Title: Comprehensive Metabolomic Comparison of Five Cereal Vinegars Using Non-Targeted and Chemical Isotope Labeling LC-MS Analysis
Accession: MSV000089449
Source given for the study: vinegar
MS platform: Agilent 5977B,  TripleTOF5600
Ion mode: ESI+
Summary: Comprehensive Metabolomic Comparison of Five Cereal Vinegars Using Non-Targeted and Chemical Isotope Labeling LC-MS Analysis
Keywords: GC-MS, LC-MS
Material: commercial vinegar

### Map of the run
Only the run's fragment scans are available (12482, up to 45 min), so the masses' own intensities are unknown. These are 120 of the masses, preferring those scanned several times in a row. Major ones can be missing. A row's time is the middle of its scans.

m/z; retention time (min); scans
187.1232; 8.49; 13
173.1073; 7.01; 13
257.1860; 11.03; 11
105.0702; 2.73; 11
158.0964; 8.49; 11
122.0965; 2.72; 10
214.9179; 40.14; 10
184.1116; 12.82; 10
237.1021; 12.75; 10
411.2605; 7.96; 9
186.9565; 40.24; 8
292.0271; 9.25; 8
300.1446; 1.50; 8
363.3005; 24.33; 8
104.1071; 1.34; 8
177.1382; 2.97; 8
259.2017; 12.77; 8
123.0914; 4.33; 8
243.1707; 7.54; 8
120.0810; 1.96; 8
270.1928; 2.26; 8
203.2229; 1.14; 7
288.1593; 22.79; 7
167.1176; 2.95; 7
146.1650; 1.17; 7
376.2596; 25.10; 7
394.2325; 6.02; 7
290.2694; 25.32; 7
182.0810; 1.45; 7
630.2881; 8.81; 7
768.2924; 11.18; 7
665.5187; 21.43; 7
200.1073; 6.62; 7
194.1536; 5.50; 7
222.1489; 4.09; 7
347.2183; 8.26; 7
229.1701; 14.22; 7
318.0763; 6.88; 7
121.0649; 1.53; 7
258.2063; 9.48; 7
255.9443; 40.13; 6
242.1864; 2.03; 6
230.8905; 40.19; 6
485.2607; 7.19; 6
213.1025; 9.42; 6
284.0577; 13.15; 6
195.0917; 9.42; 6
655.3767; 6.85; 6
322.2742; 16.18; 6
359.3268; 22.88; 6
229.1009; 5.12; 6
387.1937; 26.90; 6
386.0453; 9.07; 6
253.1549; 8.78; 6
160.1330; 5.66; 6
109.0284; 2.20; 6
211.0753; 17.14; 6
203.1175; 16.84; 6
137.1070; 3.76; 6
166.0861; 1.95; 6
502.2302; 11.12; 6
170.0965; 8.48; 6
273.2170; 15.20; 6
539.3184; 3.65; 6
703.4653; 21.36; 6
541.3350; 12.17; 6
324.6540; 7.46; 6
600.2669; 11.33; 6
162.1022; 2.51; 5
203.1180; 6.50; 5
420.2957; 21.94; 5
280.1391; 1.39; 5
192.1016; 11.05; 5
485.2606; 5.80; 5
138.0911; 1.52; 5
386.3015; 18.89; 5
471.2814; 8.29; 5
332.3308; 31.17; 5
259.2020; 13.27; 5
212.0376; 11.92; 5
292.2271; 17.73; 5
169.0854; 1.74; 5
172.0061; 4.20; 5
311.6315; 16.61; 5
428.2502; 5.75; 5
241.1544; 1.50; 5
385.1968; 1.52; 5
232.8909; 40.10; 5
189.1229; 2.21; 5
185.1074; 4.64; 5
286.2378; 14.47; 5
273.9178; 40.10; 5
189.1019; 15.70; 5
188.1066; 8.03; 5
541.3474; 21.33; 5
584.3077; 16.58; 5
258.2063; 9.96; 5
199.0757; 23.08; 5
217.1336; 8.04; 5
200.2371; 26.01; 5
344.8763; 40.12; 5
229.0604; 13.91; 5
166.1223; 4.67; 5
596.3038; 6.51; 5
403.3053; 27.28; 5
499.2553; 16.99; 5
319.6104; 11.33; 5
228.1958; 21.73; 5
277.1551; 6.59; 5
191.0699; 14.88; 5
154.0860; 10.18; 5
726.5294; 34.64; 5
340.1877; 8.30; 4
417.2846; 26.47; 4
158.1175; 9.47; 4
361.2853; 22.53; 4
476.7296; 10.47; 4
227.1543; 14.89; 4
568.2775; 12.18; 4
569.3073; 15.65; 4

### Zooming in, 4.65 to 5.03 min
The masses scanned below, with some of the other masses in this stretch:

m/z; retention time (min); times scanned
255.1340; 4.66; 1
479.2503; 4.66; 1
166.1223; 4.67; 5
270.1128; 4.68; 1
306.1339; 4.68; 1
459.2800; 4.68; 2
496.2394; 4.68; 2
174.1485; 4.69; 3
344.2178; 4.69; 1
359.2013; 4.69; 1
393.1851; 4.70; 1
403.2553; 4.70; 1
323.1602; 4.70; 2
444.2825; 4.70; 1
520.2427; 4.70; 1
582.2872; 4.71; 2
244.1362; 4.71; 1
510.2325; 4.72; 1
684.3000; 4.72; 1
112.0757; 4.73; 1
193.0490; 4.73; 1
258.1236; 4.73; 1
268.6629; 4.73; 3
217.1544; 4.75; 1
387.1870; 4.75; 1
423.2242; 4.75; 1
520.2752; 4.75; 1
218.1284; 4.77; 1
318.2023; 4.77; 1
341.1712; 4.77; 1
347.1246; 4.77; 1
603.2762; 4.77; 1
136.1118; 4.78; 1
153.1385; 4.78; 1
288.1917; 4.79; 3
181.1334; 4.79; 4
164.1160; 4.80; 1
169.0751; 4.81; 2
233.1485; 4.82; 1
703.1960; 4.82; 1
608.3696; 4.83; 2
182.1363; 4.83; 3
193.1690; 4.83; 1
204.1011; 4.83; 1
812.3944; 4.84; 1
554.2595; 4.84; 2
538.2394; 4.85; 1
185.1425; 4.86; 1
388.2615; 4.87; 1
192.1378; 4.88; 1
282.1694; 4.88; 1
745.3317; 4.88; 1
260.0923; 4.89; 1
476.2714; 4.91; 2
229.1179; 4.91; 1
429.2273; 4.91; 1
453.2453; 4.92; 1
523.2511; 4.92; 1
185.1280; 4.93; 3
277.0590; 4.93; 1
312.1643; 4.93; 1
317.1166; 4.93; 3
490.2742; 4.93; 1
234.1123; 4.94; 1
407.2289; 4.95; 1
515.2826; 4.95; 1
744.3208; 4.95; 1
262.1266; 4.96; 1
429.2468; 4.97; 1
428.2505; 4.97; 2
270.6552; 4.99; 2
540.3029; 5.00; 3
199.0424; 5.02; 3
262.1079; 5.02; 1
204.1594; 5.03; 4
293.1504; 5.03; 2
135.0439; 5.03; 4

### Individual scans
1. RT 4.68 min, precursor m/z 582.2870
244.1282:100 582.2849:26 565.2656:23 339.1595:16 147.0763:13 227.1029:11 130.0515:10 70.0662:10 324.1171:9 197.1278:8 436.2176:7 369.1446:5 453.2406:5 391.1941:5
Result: Small ions: 147.0763 C5H11N2O3+, 70.0662 C4H8N+.

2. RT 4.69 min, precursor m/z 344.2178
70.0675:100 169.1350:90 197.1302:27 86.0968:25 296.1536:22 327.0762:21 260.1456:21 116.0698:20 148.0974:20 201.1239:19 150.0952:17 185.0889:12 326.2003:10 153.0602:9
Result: Small ions: 169.1350 C9H17N2O+, 148.0974 C6H14NO3+, 116.0698 C5H10NO2+, 86.0968 C5H12N+. Commonly read as 86.0968 (leucine or isoleucine immonium), though other structures fit.

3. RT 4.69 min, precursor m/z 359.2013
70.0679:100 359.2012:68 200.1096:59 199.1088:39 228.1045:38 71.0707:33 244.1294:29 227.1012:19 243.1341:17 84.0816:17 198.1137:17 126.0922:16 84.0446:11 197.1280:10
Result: Small ions: 126.0922 C7H12NO+, 84.0816 C5H10N+, 84.0446 C4H6NO+. Commonly read as 84.0816 (lysine or pipecolate immonium), though other structures fit.

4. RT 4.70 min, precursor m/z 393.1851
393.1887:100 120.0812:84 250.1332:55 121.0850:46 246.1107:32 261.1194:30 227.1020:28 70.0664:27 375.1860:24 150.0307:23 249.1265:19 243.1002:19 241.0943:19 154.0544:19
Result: [M+H]+ of C19H25N3O6; a weak lead is Phe-Glu-Pro, NC(Cc1ccccc1)C(=O)NC(CCC(=O)O)C(=O)N1CCCC1C(=O)O or something close to it. The selected precursor is its M+1 isotope peak.

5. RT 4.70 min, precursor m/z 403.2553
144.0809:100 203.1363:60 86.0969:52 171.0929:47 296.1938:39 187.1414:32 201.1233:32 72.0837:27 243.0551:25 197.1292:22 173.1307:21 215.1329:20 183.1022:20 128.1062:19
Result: Small ions: 144.0809 C10H10N+, 86.0969 C5H12N+. Commonly read as 86.0969 (leucine or isoleucine immonium), though other structures fit.

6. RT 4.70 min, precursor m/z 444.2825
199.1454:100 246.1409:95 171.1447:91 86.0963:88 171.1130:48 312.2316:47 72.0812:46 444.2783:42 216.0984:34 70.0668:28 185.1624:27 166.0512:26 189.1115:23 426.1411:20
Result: Ion formula probably C20H38N5O6+.
Possible structures for C20H37N5O6 [M+H]+ (probability): CCC(C)C(NC(=O)C(NC(=O)C(N)C(C)C)C(C)C)C(=O)NC(CC(N)=O)C(=O)O: 0.19 | not listed: 0.81
Fragment ions: 444.2783 precursor | 216.0984 C8H14N3O4+ | 199.1454 C10H19N2O2+ | 171.1130 C8H15N2O2+ | 166.0512 C8H8NO3+ | 86.0963 C5H12N+ | 72.0812 C4H10N+

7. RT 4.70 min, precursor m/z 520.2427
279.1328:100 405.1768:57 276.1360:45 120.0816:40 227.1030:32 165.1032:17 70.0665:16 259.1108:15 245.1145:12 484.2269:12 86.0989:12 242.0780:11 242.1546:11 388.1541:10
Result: Small ions: 120.0816 C8H10N+, 70.0665 C4H8N+. Commonly read as 120.0816 (phenylalanine immonium), 70.0665 (proline immonium), though other structures fit.

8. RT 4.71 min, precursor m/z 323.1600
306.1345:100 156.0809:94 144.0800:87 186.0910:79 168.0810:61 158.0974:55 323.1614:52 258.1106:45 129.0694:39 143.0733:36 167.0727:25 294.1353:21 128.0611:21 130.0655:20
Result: Ion formula C16H23N2O5+; adduct and structure open.
Fragment ions: 323.1614 precursor | 306.1345 C16H20NO5+ (NH3 lost) | 294.1353 C15H20NO5+ (CH3N lost) | 186.0910 C12H12NO+ | 168.0810 C12H10N+ | 167.0727 C12H9N+• | 158.0974 C11H12N+ | 156.0809 C11H10N+ | 144.0800 C10H10N+ | 143.0733 C10H9N+• | 130.0655 C9H8N+ | 129.0694 C10H9+

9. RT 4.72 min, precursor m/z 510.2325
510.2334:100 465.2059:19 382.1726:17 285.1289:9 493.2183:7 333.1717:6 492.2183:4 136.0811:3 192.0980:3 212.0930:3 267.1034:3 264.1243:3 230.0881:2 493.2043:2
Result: Candidate ion formulas, none certain: C20H36N3O12+, score 0.18.

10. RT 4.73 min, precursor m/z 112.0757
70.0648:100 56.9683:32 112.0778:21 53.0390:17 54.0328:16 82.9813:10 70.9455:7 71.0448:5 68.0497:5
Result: Ion formula C6H10NO+; adduct and structure open.
Possible structures (probability): Cc1nc(C)c(C)o1 as [M+H]+: 0.12 | O=C(O)CC1CCCN1 as [M+H-H2O]+: 0.04 | N-Acetyl-2,3-dihydro-1H-pyrrole, CC(=O)N1C=CCC1 as [M+H]+: 0.04 | N-[(E)-4-hydroxybut-2-enyl]acetamide, CC(=O)NCC=CCO as [M+H-H2O]+: 0.04 | 1-(2-hydroxypyrrolidin-1-yl)ethanone, CC(=O)N1CCCC1O as [M+H-H2O]+: 0.03 | not listed: 0.73
Fragment ions: 70.0648 C4H8N+ (C2H2O lost) | 68.0497 C4H6N+ (C2H4O lost) | 54.0328 C3H4N+ (C3H6O lost) | 53.0390 C4H5+ (C2H5NO lost)

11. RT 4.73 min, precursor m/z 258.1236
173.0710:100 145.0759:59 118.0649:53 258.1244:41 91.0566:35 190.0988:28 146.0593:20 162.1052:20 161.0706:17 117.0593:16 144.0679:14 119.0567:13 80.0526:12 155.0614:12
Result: C14H16N3O2+; most likely C14H15N3O2 as [M+H]+. No structure assigned.
Fragment ions: 258.1244 precursor | 190.0988 C10H12N3O+ (C4H4O lost) | 173.0710 C10H9N2O+ (C4H7NO lost) | 162.1052 C11H14O+• | 161.0706 C9H9N2O+ (C5H7NO lost) | 155.0614 C10H7N2+ | 145.0759 C9H9N2+ | 144.0679 C9H8N2+• | 118.0649 C8H8N+

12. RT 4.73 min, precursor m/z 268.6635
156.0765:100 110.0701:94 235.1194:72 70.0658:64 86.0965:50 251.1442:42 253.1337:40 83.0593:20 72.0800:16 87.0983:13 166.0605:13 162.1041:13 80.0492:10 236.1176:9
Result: Unassigned.

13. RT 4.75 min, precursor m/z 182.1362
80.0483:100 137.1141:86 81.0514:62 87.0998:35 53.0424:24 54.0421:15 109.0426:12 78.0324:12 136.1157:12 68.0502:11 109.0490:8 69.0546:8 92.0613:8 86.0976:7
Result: Ion formula C10H17N2O+; adduct and structure open. The selected precursor is its M+1 isotope peak.

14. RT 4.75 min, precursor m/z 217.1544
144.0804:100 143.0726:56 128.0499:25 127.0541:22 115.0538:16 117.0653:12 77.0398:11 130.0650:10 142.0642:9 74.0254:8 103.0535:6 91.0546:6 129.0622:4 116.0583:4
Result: Small ions: 117.0653 C4H9N2O2+.

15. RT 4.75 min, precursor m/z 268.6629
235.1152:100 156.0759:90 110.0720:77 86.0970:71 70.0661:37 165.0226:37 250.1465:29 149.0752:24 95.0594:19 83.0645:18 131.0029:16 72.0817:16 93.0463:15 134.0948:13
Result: No confident match or formula.

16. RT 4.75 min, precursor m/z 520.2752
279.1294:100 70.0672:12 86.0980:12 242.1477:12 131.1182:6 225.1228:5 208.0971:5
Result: C25H38N5O7+; most likely C25H37N5O7 as [M+H]+. No structure assigned.
Possible structures for C25H37N5O7 [M+H]+ (probability): CC(C)CC(N)C(=O)NC(CCC(N)=O)C(=O)N1CCCC1C(=O)NC(Cc1ccc(O)cc1)C(=O)O (in silico): 0.06 | CCC(C)C(N)C(=O)NC(CCC(N)=O)C(=O)N1CCCC1C(=O)NC(Cc1ccc(O)cc1)C(=O)O (in silico): 0.04 | not listed: 0.90
Fragment ions: 279.1294 C9H19N4O6+ | 242.1477 C6H20N5O5+ | 208.0971 C11H14NO3+ | 131.1182 C6H15N2O+

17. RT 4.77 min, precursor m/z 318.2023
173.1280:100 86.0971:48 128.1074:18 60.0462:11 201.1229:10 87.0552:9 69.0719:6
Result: C14H28N3O5+; most likely C14H27N3O5 as [M+H]+. No structure assigned.
Possible structures for C14H27N3O5 [M+H]+ (probability): Ser-Ile-Val, CCC(C)C(NC(=O)C(N)CO)C(=O)NC(C(=O)O)C(C)C: 0.25 | Ser-Leu-Val, CC(C)CC(NC(=O)C(N)CO)C(=O)NC(C(=O)O)C(C)C: 0.11 | not listed: 0.64
Fragment ions: 201.1229 C9H17N2O3+ | 173.1280 C8H17N2O2+ | 128.1074 C7H14NO+ | 87.0552 C3H7N2O+ | 86.0971 C5H12N+

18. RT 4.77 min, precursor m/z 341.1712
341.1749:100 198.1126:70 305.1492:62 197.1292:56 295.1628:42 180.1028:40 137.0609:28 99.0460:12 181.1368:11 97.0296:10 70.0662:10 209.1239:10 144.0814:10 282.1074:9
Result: Candidate ion formulas, none certain: C16H25N2O6+, score 0.69. The first would be C16H24N2O6 as [M+H]+. Under C16H25N2O6+: fragments: 305.1492 C16H21N2O4+, 198.1126 C10H16NO3+, 197.1292 C10H17N2O2+, 180.1028 C10H14NO2+, 144.0814 C10H10N+, 137.0609 C8H9O2+, 97.0296 C5H5O2+, 70.0662 C4H8N+.

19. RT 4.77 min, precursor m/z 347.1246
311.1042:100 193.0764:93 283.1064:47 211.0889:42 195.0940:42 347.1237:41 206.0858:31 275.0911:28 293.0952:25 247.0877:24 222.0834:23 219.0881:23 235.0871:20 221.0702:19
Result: Tentatively Nifedipine, COC(=O)C1=C(C)NC(C)=C(C(=O)OC)C1c1ccccc1[N+](=O)[O-] (C17H18N2O6, [M+H]+). Likely class: Pyridines and derivatives.
Possible structures for C17H18N2O6 [M+H]+ (probability): Nifedipine, COC(=O)C1=C(C)NC(C)=C(C(=O)OC)C1c1ccccc1[N+](=O)[O-]: 0.62 | not listed: 0.38
Fragment ions: 347.1237 precursor | 311.1042 C17H15N2O4+ (2 H2O lost) | 283.1064 C13H17NO6+• | 275.0911 C15H15O5+ (C2H4N2O lost) | 247.0877 C16H11N2O+ | 235.0871 C15H11N2O+ | 221.0702 C14H9N2O+ | 219.0881 C9H15O6+ | 206.0858 C14H10N2+• | 193.0764 C13H9N2+

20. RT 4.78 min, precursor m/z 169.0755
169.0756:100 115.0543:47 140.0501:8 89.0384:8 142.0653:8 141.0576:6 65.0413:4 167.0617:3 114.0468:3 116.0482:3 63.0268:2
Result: Likely 5-Carboline, c1ccc2c(c1)[nH]c1ccncc12 or a close isomer (C11H8N2, [M+H]+). Likely class: Indoles and derivatives.
Fragment ions: 169.0756 precursor | 142.0653 C10H8N+ (HCN lost) | 141.0576 C10H7N+• | 140.0501 C10H6N+ (CH3N lost) | 115.0543 C9H7+ (C2H2N2 lost) | 89.0384 C7H5+ (C4H4N2 lost)

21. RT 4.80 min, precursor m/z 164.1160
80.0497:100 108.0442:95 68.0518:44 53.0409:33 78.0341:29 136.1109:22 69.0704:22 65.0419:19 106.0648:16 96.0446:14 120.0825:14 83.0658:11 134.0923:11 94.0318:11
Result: Small ions: 106.0648 C7H8N+, 69.0704 C5H9+.

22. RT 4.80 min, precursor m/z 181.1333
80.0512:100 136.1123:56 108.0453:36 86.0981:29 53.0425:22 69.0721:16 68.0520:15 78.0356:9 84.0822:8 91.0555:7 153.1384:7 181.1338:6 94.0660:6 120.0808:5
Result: Losses from the precursor: CH3NO to 136.1123. Small ions: 153.1384 C9H17N2+, 136.1123 C9H14N+, 120.0808 C8H10N+, 108.0453 C6H6NO+, 94.0660 C6H8N+, 91.0555 C7H7+.

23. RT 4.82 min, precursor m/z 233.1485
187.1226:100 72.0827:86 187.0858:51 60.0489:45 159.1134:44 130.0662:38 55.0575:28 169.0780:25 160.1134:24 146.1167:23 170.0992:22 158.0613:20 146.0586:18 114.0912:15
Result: Not annotated.

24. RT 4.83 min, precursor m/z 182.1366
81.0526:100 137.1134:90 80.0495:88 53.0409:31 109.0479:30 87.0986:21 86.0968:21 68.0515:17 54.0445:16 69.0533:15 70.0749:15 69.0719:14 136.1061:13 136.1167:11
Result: Ion formula C10H17N2O+; adduct and structure open. The selected precursor is its M+1 isotope peak.

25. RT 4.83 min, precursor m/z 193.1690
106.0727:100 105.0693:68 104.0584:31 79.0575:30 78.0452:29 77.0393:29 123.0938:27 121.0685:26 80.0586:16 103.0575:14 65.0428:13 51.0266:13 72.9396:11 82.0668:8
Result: Small ions: 77.0393 C6H5+.

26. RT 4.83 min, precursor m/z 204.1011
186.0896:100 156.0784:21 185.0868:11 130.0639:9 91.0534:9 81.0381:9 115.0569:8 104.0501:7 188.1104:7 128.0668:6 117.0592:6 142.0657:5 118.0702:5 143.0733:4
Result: Ion formula probably C12H14NO2+. This spectrum alone may not be enough to confirm it.

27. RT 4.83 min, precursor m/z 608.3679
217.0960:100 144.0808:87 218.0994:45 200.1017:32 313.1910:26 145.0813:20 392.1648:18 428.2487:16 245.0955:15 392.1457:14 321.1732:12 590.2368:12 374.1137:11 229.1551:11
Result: Small ions: 144.0808 C10H10N+.

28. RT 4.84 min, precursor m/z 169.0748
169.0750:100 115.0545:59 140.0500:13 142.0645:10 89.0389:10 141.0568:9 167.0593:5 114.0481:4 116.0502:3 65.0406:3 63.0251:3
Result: Losses from the precursor: HCN to 142.0645. Candidate ion formulas, none certain: C11H9N2+, score 0.62. The first would be C11H8N2 as [M+H]+. Under C11H9N2+: peaks explained: 142.0645 C10H8N+, 140.0500 C10H6N+, 116.0502 C8H6N+, 115.0545 C9H7+, 89.0389 C7H5+.

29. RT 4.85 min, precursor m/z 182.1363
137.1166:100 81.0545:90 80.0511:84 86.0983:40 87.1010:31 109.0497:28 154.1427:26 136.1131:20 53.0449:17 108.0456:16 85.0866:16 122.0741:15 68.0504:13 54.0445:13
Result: Ion formula C10H17N2O+; adduct and structure open. The selected precursor is its M+1 isotope peak.

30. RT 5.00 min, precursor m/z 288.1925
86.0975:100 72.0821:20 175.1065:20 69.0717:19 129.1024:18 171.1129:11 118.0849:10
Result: C13H26N3O4+; most likely C13H25N3O4 as [M+H]+. No structure assigned. A better scan would help confirm this.
Fragment ions: 171.1129 C8H15N2O2+ | 129.1024 C6H13N2O+ | 86.0975 C5H12N+ | 72.0821 C4H10N+

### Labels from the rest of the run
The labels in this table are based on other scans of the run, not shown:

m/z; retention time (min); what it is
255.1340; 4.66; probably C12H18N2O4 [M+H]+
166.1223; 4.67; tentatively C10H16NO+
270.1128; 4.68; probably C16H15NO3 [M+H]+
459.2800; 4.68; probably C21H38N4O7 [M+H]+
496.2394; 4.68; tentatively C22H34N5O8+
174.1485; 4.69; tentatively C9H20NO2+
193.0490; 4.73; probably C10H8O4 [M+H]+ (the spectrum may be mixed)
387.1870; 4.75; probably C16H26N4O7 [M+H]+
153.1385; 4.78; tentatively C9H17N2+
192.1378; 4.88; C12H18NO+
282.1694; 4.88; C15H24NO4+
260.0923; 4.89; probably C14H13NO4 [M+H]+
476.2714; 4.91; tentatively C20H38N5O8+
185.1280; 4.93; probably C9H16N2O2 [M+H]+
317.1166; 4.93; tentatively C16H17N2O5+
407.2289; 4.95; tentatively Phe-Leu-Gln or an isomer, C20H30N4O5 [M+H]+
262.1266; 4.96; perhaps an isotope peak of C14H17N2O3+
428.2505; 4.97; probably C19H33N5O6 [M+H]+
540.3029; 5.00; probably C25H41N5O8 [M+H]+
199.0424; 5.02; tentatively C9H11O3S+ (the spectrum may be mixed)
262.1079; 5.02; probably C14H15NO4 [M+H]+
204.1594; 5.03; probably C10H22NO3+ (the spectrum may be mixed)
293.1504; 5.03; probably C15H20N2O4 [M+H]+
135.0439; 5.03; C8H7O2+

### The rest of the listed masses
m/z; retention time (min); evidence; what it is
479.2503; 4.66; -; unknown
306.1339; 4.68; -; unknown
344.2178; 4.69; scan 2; unknown
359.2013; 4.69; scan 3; unknown
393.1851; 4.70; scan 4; perhaps an isotope peak of C19H26N3O6+
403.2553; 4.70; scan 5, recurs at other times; unknown (perhaps background, or a peak's tail)
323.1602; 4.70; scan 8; C16H23N2O5+
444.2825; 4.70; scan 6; tentatively C20H38N5O6+
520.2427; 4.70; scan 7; unknown
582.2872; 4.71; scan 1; unknown
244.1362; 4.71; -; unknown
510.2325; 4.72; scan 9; unknown
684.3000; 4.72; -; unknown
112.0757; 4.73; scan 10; C6H10NO+
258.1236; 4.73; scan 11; probably C14H15N3O2 [M+H]+
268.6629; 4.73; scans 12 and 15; unknown
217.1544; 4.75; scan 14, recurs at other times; unknown (perhaps background, or a peak's tail)
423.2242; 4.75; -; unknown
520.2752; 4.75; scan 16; probably C25H37N5O7 [M+H]+
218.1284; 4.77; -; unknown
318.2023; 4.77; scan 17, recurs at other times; probably C14H27N3O5 [M+H]+ (perhaps background, or a peak's tail)
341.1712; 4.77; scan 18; unknown
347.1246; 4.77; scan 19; tentatively Nifedipine, C17H18N2O6 [M+H]+
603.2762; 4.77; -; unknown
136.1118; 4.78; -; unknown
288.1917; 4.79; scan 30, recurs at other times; probably C13H25N3O4 [M+H]+ (perhaps background, or a peak's tail)
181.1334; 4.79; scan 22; unknown
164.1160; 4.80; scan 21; unknown
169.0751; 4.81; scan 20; likely 5-Carboline or an isomer, C11H8N2 [M+H]+
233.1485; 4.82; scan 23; unknown
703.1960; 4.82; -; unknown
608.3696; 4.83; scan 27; unknown
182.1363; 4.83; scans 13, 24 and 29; perhaps an isotope peak of C10H17N2O+
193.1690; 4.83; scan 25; unknown
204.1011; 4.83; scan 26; tentatively C12H14NO2+
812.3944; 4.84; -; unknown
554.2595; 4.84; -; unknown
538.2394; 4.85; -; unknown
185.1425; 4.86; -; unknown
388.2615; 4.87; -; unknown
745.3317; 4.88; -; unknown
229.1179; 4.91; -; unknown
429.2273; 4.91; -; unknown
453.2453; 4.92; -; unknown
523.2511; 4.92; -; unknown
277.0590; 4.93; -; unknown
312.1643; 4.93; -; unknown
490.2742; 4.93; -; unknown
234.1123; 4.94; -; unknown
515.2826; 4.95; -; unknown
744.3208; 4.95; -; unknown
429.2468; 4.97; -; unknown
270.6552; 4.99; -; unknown